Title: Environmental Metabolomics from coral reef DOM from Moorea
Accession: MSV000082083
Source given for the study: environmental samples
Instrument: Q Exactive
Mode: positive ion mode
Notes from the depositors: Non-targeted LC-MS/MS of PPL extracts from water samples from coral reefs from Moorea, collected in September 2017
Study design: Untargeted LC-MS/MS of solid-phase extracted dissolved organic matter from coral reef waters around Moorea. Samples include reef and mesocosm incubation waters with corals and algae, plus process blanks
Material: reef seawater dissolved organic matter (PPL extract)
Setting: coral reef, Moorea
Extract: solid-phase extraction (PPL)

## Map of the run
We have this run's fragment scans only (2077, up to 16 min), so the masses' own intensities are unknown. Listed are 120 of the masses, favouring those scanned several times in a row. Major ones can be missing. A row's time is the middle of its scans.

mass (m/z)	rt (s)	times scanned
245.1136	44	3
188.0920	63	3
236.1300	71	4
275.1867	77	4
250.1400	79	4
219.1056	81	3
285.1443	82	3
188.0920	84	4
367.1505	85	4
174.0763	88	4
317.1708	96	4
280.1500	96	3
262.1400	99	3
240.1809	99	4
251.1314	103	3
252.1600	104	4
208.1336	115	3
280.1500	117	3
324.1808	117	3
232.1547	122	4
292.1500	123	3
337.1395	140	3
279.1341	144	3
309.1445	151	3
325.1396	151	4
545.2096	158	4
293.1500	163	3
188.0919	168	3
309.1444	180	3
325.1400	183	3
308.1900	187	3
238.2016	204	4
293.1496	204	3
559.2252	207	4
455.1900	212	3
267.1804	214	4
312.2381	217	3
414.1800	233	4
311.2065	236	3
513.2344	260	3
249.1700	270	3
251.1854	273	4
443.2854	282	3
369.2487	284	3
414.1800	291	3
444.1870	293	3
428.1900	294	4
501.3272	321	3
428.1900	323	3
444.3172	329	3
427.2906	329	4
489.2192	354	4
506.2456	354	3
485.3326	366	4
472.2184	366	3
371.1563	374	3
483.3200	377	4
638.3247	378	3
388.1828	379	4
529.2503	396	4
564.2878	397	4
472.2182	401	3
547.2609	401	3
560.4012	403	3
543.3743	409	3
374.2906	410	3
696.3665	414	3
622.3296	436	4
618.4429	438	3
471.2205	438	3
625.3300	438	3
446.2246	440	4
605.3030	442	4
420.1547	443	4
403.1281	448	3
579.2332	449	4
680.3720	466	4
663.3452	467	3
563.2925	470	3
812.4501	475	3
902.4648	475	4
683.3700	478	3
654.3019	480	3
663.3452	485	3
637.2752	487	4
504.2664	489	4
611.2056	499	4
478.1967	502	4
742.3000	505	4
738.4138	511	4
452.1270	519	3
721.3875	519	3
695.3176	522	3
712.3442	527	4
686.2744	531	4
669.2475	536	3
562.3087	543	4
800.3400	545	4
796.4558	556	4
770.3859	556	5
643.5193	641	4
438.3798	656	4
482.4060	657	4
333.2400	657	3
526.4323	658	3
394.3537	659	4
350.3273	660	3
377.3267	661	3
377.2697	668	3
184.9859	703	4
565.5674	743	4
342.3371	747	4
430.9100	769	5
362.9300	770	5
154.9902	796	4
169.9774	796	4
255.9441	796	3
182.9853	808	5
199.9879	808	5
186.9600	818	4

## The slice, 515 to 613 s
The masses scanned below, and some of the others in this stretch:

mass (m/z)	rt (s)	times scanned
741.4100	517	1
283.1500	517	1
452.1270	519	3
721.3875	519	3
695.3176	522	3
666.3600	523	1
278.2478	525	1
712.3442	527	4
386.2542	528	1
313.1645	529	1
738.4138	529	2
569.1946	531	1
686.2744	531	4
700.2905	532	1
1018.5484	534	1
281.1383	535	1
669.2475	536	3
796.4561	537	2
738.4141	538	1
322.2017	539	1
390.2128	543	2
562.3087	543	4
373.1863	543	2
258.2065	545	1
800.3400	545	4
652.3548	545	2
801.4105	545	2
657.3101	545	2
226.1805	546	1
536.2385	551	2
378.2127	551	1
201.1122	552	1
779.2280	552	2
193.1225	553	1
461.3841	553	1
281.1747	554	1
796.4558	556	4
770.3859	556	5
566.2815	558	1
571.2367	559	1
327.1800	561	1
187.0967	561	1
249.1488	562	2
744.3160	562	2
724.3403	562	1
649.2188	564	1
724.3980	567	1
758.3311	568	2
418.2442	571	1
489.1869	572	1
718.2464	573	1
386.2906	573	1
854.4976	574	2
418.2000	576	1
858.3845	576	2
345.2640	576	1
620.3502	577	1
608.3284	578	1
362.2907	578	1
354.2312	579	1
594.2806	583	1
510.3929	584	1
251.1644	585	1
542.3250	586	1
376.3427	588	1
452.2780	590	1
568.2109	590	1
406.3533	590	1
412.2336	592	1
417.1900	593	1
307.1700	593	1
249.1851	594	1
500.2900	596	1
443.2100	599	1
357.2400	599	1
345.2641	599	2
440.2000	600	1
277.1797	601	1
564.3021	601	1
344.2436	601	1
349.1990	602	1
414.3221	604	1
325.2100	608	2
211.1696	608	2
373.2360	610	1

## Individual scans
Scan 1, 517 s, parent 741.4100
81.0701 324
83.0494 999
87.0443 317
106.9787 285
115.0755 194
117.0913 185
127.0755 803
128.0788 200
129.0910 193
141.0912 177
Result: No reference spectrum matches. No formula scored well. Fragments with one fitting formula: 141.0912 C8H13O2+, 129.0910 C7H13O2+, 127.0755 C7H11O2+, 117.0913 C6H13O2+, 115.0755 C6H11O2+, 87.0443 C4H7O2+, 83.0494 C5H7O+, 81.0701 C6H9+.

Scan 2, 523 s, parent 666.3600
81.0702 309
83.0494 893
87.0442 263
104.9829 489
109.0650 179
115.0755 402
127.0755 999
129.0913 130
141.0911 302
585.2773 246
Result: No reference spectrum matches. No formula scored well. Fragments with one fitting formula: 141.0911 C8H13O2+, 129.0913 C7H13O2+, 127.0755 C7H11O2+, 115.0755 C6H11O2+, 109.0650 C7H9O+, 87.0442 C4H7O2+, 83.0494 C5H7O+, 81.0702 C6H9+.

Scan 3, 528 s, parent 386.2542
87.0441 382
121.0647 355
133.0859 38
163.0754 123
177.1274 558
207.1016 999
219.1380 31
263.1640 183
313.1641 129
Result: Ion formula C20H36NO6+; adduct and structure open. (p = 1.00).
Annotated peaks: 87.0441 C4H7O2+ | 121.0647 C8H9O+ | 163.0754 C10H11O2+ | 177.1274 C12H17O+ | 207.1016 C12H15O3+ | 313.1641 C16H25O6+ (loss of C4H11N)

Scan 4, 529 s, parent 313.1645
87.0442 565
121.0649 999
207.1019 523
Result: C16H25O6+; most likely C16H24O6 as [M+H]+. No structure assigned. (p = 0.85).
Chance of each structure for C16H24O6 [M+H]+: COc1ccc(CCC(=O)OCCOCCOCCO)cc1 (in silico), p=16% | none of these, p=84%
Annotated peaks: 87.0442 C4H7O2+ | 121.0649 C8H9O+ | 207.1019 C12H15O3+

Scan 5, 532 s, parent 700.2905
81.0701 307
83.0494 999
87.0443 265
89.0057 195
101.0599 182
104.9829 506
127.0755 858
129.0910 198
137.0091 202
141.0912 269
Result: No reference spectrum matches. No formula scored well. Fragments with one fitting formula: 141.0912 C8H13O2+, 129.0910 C7H13O2+, 127.0755 C7H11O2+, 101.0599 C5H9O2+, 87.0443 C4H7O2+, 83.0494 C5H7O+, 81.0701 C6H9+.

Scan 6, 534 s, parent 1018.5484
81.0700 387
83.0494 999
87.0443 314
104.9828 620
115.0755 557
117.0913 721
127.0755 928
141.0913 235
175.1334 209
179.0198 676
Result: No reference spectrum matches. No formula scored well. Fragments with one fitting formula: 141.0913 C8H13O2+, 127.0755 C7H11O2+, 117.0913 C6H13O2+, 115.0755 C6H11O2+, 87.0443 C4H7O2+, 83.0494 C5H7O+, 81.0700 C6H9+.

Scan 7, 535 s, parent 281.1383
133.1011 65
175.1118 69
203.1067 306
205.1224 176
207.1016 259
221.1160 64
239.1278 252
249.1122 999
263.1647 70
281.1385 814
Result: C15H21O5+; most likely C15H20O5 as [M+H]+. No structure assigned. (p = 0.86).
Annotated peaks: 133.1011 C10H13+ | 175.1118 C12H15O+ | 203.1067 C13H15O2+ (loss of C2H6O3) | 205.1224 C13H17O2+ (loss of C2H4O3) | 207.1016 C12H15O3+ (loss of C3H6O2) | 239.1278 C13H19O4+ (loss of C2H2O) | 249.1122 C14H17O4+ (loss of CH4O) | 281.1385 C15H21O5+ precursor

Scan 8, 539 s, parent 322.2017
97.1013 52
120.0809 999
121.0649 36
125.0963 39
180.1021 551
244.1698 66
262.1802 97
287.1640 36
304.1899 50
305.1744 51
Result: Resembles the [M+H]+ spectrum of 3-hydroxypentanoyl phenylalanine (CCC(O)CC(=O)NC(Cc1ccccc1)C(=O)O, m/z 266.1387); the precursor differs by +C4H8. Likely C18H27NO4, observed as [M+H]+. Treat the relationship as a lead only.
Annotated peaks: 120.0809 C8H10N+ | 121.0649 C8H9O+ | 180.1021 C10H14NO2+ | 244.1698 C16H22NO+ (loss of C2H6O3) | 262.1802 C16H24NO2+ (loss of C2H4O2)

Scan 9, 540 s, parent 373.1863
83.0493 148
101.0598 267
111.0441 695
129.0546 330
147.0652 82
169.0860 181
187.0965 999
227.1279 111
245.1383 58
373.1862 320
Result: Ion formula C18H29O8+; adduct and structure open. (p = 0.96).
Annotated peaks: 83.0493 C5H7O+ | 101.0598 C5H9O2+ | 111.0441 C6H7O2+ | 129.0546 C6H9O3+ | 147.0652 C6H11O4+ | 169.0860 C9H13O3+ | 187.0965 C9H15O4+ | 227.1279 C12H19O4+ | 245.1383 C12H21O5+ | 373.1862 C18H29O8+ precursor

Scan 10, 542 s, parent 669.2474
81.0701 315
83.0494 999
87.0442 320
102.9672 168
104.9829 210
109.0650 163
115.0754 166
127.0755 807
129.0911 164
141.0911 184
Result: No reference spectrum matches. No formula scored well. Fragments with one fitting formula: 141.0911 C8H13O2+, 129.0911 C7H13O2+, 127.0755 C7H11O2+, 115.0754 C6H11O2+, 109.0650 C7H9O+, 87.0442 C4H7O2+, 83.0494 C5H7O+, 81.0701 C6H9+.

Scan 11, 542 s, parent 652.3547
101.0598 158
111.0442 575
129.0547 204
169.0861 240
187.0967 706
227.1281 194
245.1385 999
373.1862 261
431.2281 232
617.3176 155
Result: C30H54NO14+; most likely C30H50O14 as [M+NH4]+. No structure assigned. (p = 0.92).
Annotated peaks: 101.0598 C5H9O2+ | 111.0442 C6H7O2+ | 129.0547 C6H9O3+ | 169.0861 C9H13O3+ | 187.0967 C9H15O4+ | 227.1281 C12H19O4+ | 245.1385 C12H21O5+ | 373.1862 C18H29O8+ | 431.2281 C21H35O9+ | 617.3176 C30H49O13+ (loss of H2O + NH3)

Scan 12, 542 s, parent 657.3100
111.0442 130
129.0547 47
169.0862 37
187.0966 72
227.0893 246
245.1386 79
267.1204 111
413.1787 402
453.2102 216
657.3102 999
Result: Elutes with scan 11, and the two masses fit one molecule, C30H50O14, as [M+NH4]+ there and [M+Na]+ here. That would make the ion C30H50NaO14+.
Annotated peaks: 111.0442 C6H7O2+ | 129.0547 C6H9O3+ | 169.0862 C9H13O3+ | 187.0966 C9H15O4+ | 227.0893 C9H16NaO5+ | 245.1386 C12H21O5+ | 267.1204 C12H20NaO5+ | 413.1787 C18H30NaO9+ | 453.2102 C21H34NaO9+ | 657.3102 C30H50NaO14+ precursor

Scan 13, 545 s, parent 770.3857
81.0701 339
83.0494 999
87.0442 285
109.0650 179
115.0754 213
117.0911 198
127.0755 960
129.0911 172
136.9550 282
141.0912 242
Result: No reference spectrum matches. No formula scored well. Fragments with one fitting formula: 141.0912 C8H13O2+, 129.0911 C7H13O2+, 127.0755 C7H11O2+, 117.0911 C6H13O2+, 115.0754 C6H11O2+, 109.0650 C7H9O+, 87.0442 C4H7O2+, 83.0494 C5H7O+, 81.0701 C6H9+.

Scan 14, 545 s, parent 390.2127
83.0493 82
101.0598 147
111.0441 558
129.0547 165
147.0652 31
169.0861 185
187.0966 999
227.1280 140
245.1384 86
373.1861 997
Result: Ion formula C18H32NO8+; adduct and structure open. (p = 1.00).
Annotated peaks: 83.0493 C5H7O+ | 101.0598 C5H9O2+ | 111.0441 C6H7O2+ | 129.0547 C6H9O3+ | 169.0861 C9H13O3+ | 187.0966 C9H15O4+ | 227.1280 C12H19O4+ | 245.1384 C12H21O5+ | 373.1861 C18H29O8+ (loss of NH3)

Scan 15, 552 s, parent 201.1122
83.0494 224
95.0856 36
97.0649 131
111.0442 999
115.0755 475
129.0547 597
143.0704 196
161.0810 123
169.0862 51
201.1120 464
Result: Ion formula C10H17O4+; adduct and structure open. (p = 1.00).
Annotated peaks: 83.0494 C5H7O+ | 97.0649 C6H9O+ | 111.0442 C6H7O2+ (loss of C4H10O2) | 115.0755 C6H11O2+ (loss of C4H6O2) | 129.0547 C6H9O3+ (loss of C4H8O) | 143.0704 C7H11O3+ (loss of C3H6O) | 161.0810 C7H13O4+ (loss of C3H4) | 169.0862 C9H13O3+ (loss of CH4O) | 201.1120 C10H17O4+ precursor

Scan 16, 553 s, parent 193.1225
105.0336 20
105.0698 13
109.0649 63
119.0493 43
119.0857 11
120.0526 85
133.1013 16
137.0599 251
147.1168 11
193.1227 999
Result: Ion formula C12H17O2+; adduct and structure open. (p = 1.00).
Annotated peaks: 105.0336 C7H5O+ (loss of C5H12O) | 105.0698 C8H9+ (loss of C4H8O2) | 109.0649 C7H9O+ (loss of C5H8O) | 119.0493 C8H7O+ (loss of C4H10O) | 119.0857 C9H11+ (loss of C3H6O2) | 133.1013 C10H13+ (loss of C2H4O2) | 137.0599 C8H9O2+ (loss of C4H8) | 147.1168 C11H15+ (loss of CH2O2) | 193.1227 C12H17O2+ precursor

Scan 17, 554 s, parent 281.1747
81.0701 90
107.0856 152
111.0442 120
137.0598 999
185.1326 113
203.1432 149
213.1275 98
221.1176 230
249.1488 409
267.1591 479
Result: Ion formula C16H25O4+; adduct and structure open. (p = 1.00).
Annotated peaks: 81.0701 C6H9+ | 107.0856 C8H11+ | 111.0442 C6H7O2+ | 137.0598 C8H9O2+ | 185.1326 C14H17+ | 203.1432 C14H19O+ (loss of C2H6O3) | 213.1275 C15H17O+ | 221.1176 C13H17O3+ (loss of C3H8O) | 249.1488 C15H21O3+ (loss of CH4O) | 267.1591 C15H23O4+ (loss of CH2)

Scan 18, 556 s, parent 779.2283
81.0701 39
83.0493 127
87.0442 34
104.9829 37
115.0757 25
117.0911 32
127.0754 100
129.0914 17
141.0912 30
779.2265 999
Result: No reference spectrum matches. No formula scored well. Fragments with one fitting formula: 141.0912 C8H13O2+, 129.0914 C7H13O2+, 127.0754 C7H11O2+, 117.0911 C6H13O2+, 115.0757 C6H11O2+, 87.0442 C4H7O2+, 83.0493 C5H7O+, 81.0701 C6H9+.

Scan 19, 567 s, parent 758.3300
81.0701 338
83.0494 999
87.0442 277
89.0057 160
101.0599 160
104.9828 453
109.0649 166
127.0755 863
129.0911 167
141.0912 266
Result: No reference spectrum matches. Candidate ion formulas, none certain: C42H52N3O6S2+ 0.11. Fragments with one fitting formula: 141.0912 C8H13O2+, 129.0911 C7H13O2+, 127.0755 C7H11O2+, 109.0649 C7H9O+, 101.0599 C5H9O2+, 87.0442 C4H7O2+, 83.0494 C5H7O+, 81.0701 C6H9+.

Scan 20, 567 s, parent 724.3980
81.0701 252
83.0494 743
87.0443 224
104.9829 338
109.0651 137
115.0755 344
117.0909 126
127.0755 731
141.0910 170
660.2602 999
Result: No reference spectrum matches. No formula scored well. Fragments with one fitting formula: 141.0910 C8H13O2+, 127.0755 C7H11O2+, 117.0909 C6H13O2+, 115.0755 C6H11O2+, 109.0651 C7H9O+, 87.0443 C4H7O2+, 83.0494 C5H7O+, 81.0701 C6H9+.

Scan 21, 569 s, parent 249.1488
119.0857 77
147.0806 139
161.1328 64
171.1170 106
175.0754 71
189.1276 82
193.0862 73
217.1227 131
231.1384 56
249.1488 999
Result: Ion formula C15H21O3+; adduct and structure open. (p = 1.00).
Annotated peaks: 119.0857 C9H11+ | 147.0806 C10H11O+ | 161.1328 C12H17+ (loss of C3H4O3) | 171.1170 C13H15+ (loss of C2H6O3) | 175.0754 C11H11O2+ (loss of C4H10O) | 189.1276 C13H17O+ (loss of C2H4O2) | 193.0862 C11H13O3+ (loss of C4H8) | 217.1227 C14H17O2+ (loss of CH4O) | 231.1384 C15H19O2+ (loss of H2O) | 249.1488 C15H21O3+ precursor

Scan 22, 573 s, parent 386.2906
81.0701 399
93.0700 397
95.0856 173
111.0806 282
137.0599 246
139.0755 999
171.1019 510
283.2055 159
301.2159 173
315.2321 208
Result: Ion formula C21H40NO5+; adduct and structure open. (p = 1.00).
Annotated peaks: 81.0701 C6H9+ | 93.0700 C7H9+ | 95.0856 C7H11+ | 111.0806 C7H11O+ | 137.0599 C8H9O2+ | 139.0755 C8H11O2+ | 171.1019 C9H15O3+ | 283.2055 C20H27O+ | 301.2159 C20H29O2+ | 315.2321 C21H31O2+

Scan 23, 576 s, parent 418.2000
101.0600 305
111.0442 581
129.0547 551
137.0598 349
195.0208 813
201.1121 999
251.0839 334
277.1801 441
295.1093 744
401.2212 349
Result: lysophosphatidylethanolamine; LPE 14:4; C19H32NO7P; [M+H]+.
Annotated peaks: 101.0600 C5H9O2+ | 111.0442 C6H7O2+ | 129.0547 C6H9O3+ | 137.0598 C8H9O2+ | 195.0208 C9H8O3P+ | 201.1121 C10H17O4+ | 277.1801 C17H25O3+

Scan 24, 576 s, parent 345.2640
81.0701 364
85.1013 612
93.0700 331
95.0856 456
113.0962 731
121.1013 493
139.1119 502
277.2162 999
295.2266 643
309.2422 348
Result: Tentatively the lipid FA 18:1;O3 methyl ester (C19H36O5, [M+H]+). (p = 0.54).
Annotated peaks: 81.0701 C6H9+ | 85.1013 C6H13+ | 93.0700 C7H9+ | 95.0856 C7H11+ | 113.0962 C7H13O+ | 121.1013 C9H13+ | 139.1119 C9H15O+ | 277.2162 C18H29O2+ | 295.2266 C18H31O3+ | 309.2422 C19H33O3+ (loss of 2 H2O)

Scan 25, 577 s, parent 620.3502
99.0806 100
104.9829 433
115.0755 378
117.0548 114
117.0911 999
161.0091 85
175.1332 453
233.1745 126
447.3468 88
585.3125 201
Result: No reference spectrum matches. No formula scored well. Losses from the precursor: H2O + NH3 to 585.3125. Fragments with one fitting formula: 117.0911 C6H13O2+, 117.0548 C5H9O3+, 115.0755 C6H11O2+, 99.0806 C6H11O+.

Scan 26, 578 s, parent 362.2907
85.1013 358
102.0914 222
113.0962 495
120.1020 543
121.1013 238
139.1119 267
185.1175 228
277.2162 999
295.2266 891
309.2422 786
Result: Comes out with scan 24, and the two masses fit one molecule, C19H36O5, as [M+H]+ there and [M+NH4]+ here. So this ion is probably C19H40NO5+.
Annotated peaks: 85.1013 C6H13+ | 113.0962 C7H13O+ | 121.1013 C9H13+ | 139.1119 C9H15O+ | 185.1175 C10H17O3+ | 277.2162 C18H29O2+ | 295.2266 C18H31O3+ | 309.2422 C19H33O3+ (loss of 2 H2O + NH3)

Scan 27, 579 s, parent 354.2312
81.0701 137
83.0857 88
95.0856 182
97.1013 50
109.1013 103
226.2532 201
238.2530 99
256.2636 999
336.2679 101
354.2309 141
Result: C16H36NO5S+; most likely C16H35NO5S as [M+H]+. No structure assigned. (p = 0.96).
Annotated peaks: 81.0701 C6H9+ | 83.0857 C6H11+ | 95.0856 C7H11+ | 97.1013 C7H13+ | 109.1013 C8H13+ | 226.2532 C15H32N+ | 256.2636 C16H34NO+ (loss of H2O4S) | 354.2309 C16H36NO5S+ precursor

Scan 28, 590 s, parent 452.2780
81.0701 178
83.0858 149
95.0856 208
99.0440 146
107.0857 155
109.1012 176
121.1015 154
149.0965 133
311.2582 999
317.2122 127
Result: Level 3: LPE 16:1 | C21H42NO7P | [M+H]+.
Annotated peaks: 81.0701 C6H9+ | 83.0858 C6H11+ | 95.0856 C7H11+ | 99.0440 C5H7O2+ | 107.0857 C8H11+ | 109.1012 C8H13+ | 121.1015 C9H13+ | 149.0965 C10H13O+ | 311.2582 C19H35O3+ | 317.2122 C20H29O3+

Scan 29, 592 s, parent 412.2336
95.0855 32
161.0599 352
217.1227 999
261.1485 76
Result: C21H34NO7+; most likely C21H30O7 as [M+NH4]+. No structure assigned. (p = 0.83).
Annotated peaks: 161.0599 C10H9O2+ | 217.1227 C14H17O2+ | 261.1485 C16H21O3+

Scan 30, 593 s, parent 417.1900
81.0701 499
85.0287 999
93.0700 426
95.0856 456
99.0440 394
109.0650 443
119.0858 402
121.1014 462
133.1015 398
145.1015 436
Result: Elutes with scan 29, and together they fit one molecule, C21H30O7, as [M+NH4]+ there and [M+Na]+ here. Going by this scan only: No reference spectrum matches. Candidate ion formulas, none certain: C23H29O7+ 0.26. Fragments with one fitting formula: 145.1015 C11H13+, 133.1015 C10H13+, 121.1014 C9H13+, 119.0858 C9H11+, 109.0650 C7H9O+, 99.0440 C5H7O2+, 95.0856 C7H11+, 93.0700 C7H9+, 85.0287 C4H5O2+, 81.0701 C6H9+.

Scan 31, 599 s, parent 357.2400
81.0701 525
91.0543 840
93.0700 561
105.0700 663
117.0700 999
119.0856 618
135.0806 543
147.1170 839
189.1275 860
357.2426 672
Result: C21H34NaO3+ fits the precursor's mass; [M+Na]+ of C21H34O3. Structure not assigned.
Annotated peaks: 81.0701 C6H9+ | 91.0543 C7H7+ | 93.0700 C7H9+ | 105.0700 C8H9+ | 117.0700 C9H9+ | 119.0856 C9H11+ | 135.0806 C9H11O+ | 147.1170 C11H15+ | 189.1275 C13H17O+ | 357.2426 C21H34NaO3+ precursor

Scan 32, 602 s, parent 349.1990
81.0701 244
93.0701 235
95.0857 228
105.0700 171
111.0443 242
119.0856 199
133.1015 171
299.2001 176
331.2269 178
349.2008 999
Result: C18H30NaO5+; most likely C18H30O5 as [M+Na]+. No structure assigned. This ion alone may not settle the call. (p = 0.92).
Annotated peaks: 81.0701 C6H9+ | 93.0701 C7H9+ | 95.0857 C7H11+ | 105.0700 C8H9+ | 111.0443 C6H7O2+ | 119.0856 C9H11+ | 133.1015 C10H13+ | 349.2008 C18H30NaO5+ precursor

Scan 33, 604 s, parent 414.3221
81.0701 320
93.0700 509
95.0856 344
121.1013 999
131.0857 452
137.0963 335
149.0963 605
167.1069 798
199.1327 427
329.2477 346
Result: C23H44NO5+; most likely C23H40O5 as [M+NH4]+. No structure assigned. (p = 0.81).
Annotated peaks: 81.0701 C6H9+ | 93.0700 C7H9+ | 95.0856 C7H11+ | 121.1013 C9H13+ | 131.0857 C10H11+ | 137.0963 C9H13O+ | 149.0963 C10H13O+ | 167.1069 C10H15O2+ | 199.1327 C11H19O3+ | 329.2477 C22H33O2+

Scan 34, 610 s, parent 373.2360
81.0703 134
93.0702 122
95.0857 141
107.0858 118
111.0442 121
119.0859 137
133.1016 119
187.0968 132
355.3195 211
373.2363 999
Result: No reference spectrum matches. No formula scored well. Fragments with one fitting formula: 133.1016 C10H13+, 119.0859 C9H11+, 111.0442 C6H7O2+, 107.0858 C8H11+, 95.0857 C7H11+, 93.0702 C7H9+, 81.0703 C6H9+.

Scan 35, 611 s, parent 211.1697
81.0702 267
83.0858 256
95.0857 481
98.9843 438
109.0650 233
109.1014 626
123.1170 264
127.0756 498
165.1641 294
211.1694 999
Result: C13H23O2+; most likely C13H22O2 as [M+H]+. No structure assigned. (p = 0.97).
Annotated peaks: 81.0702 C6H9+ | 83.0858 C6H11+ | 95.0857 C7H11+ | 109.0650 C7H9O+ | 109.1014 C8H13+ | 123.1170 C9H15+ (loss of C4H8O2) | 127.0756 C7H11O2+ (loss of C6H12) | 165.1641 C12H21+ (loss of CH2O2) | 211.1694 C13H23O2+ precursor

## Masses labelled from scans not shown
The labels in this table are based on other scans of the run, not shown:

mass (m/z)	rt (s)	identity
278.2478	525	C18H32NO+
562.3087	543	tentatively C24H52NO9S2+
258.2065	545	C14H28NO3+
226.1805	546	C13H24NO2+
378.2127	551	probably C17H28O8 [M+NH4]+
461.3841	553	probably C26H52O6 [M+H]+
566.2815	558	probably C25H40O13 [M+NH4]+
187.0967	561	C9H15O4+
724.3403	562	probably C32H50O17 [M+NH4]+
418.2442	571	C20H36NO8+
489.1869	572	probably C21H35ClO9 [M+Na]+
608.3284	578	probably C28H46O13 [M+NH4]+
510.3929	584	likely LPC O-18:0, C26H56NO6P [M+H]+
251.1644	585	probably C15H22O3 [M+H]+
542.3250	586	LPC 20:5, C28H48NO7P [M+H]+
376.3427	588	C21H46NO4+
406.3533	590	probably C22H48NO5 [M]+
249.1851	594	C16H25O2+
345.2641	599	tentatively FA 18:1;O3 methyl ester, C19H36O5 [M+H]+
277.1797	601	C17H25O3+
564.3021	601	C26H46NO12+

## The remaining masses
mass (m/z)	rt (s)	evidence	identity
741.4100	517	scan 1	no label
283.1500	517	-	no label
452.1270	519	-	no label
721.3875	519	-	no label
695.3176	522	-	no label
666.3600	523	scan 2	no label
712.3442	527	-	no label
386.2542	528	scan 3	C20H36NO6+
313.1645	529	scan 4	probably C16H24O6 [M+H]+
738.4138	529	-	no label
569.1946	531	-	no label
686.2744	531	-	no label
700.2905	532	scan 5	no label
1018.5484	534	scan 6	no label
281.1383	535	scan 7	probably C15H20O5 [M+H]+
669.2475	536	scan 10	no label
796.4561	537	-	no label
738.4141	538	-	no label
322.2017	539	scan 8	probably C18H27NO4 [M+H]+
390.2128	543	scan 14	C18H32NO8+
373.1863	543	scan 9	C18H29O8+
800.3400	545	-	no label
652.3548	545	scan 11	probably C30H50O14 [M+NH4]+
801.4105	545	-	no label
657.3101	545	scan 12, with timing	probably [M+Na]+ of the molecule that gives 652.3548 (C30H50O14)
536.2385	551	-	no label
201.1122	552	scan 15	C10H17O4+
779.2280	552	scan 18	no label
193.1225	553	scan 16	C12H17O2+
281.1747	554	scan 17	C16H25O4+
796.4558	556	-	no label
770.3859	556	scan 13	no label
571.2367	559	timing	probably [M+Na]+ of the molecule that gives 566.2815 (C25H40O13)
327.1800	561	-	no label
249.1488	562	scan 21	C15H21O3+
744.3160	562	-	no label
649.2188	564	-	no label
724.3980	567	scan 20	no label
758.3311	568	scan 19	no label
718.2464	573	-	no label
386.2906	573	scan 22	C21H40NO5+
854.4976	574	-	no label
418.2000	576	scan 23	LPE 14:4, C19H32NO7P [M+H]+
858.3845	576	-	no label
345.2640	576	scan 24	tentatively FA 18:1;O3 methyl ester, C19H36O5 [M+H]+
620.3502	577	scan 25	no label
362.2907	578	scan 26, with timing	probably [M+NH4]+ of the molecule that gives 345.2640 (tentatively FA 18:1;O3 methyl ester)
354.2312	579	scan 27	probably C16H35NO5S [M+H]+
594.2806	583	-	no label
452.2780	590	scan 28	LPE 16:1, C21H42NO7P [M+H]+
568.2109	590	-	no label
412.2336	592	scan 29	probably C21H30O7 [M+NH4]+
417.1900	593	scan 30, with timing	probably [M+Na]+ of the molecule that gives 412.2336 (C21H30O7)
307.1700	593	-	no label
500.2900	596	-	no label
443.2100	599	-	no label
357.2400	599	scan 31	probably C21H34O3 [M+Na]+
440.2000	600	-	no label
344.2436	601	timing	probably [M+NH4]+ of the molecule that gives 349.1990 (C18H30O5)
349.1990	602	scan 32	probably C18H30O5 [M+Na]+
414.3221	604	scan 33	probably C23H40O5 [M+NH4]+
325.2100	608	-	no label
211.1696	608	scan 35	probably C13H22O2 [M+H]+
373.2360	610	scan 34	no label

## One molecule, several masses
- At 545 s, 2 masses probably come from one molecule, C30H50O14: 652.3548 [M+NH4]+ and 657.3101 [M+Na]+.
- At 558 s, 2 masses probably come from one molecule, C25H40O13: 566.2815 [M+NH4]+ and 571.2367 [M+Na]+.
- At 576 s, 2 masses probably come from one molecule, tentatively FA 18:1;O3 methyl ester (C19H36O5): 345.2640 [M+H]+ and 362.2907 [M+NH4]+.
- At 592 s, 2 masses probably come from one molecule, C21H30O7: 412.2336 [M+NH4]+ and 417.1900 [M+Na]+.
- At 602 s, 2 masses probably come from one molecule, C18H30O5: 349.1990 [M+Na]+ and 344.2436 [M+NH4]+.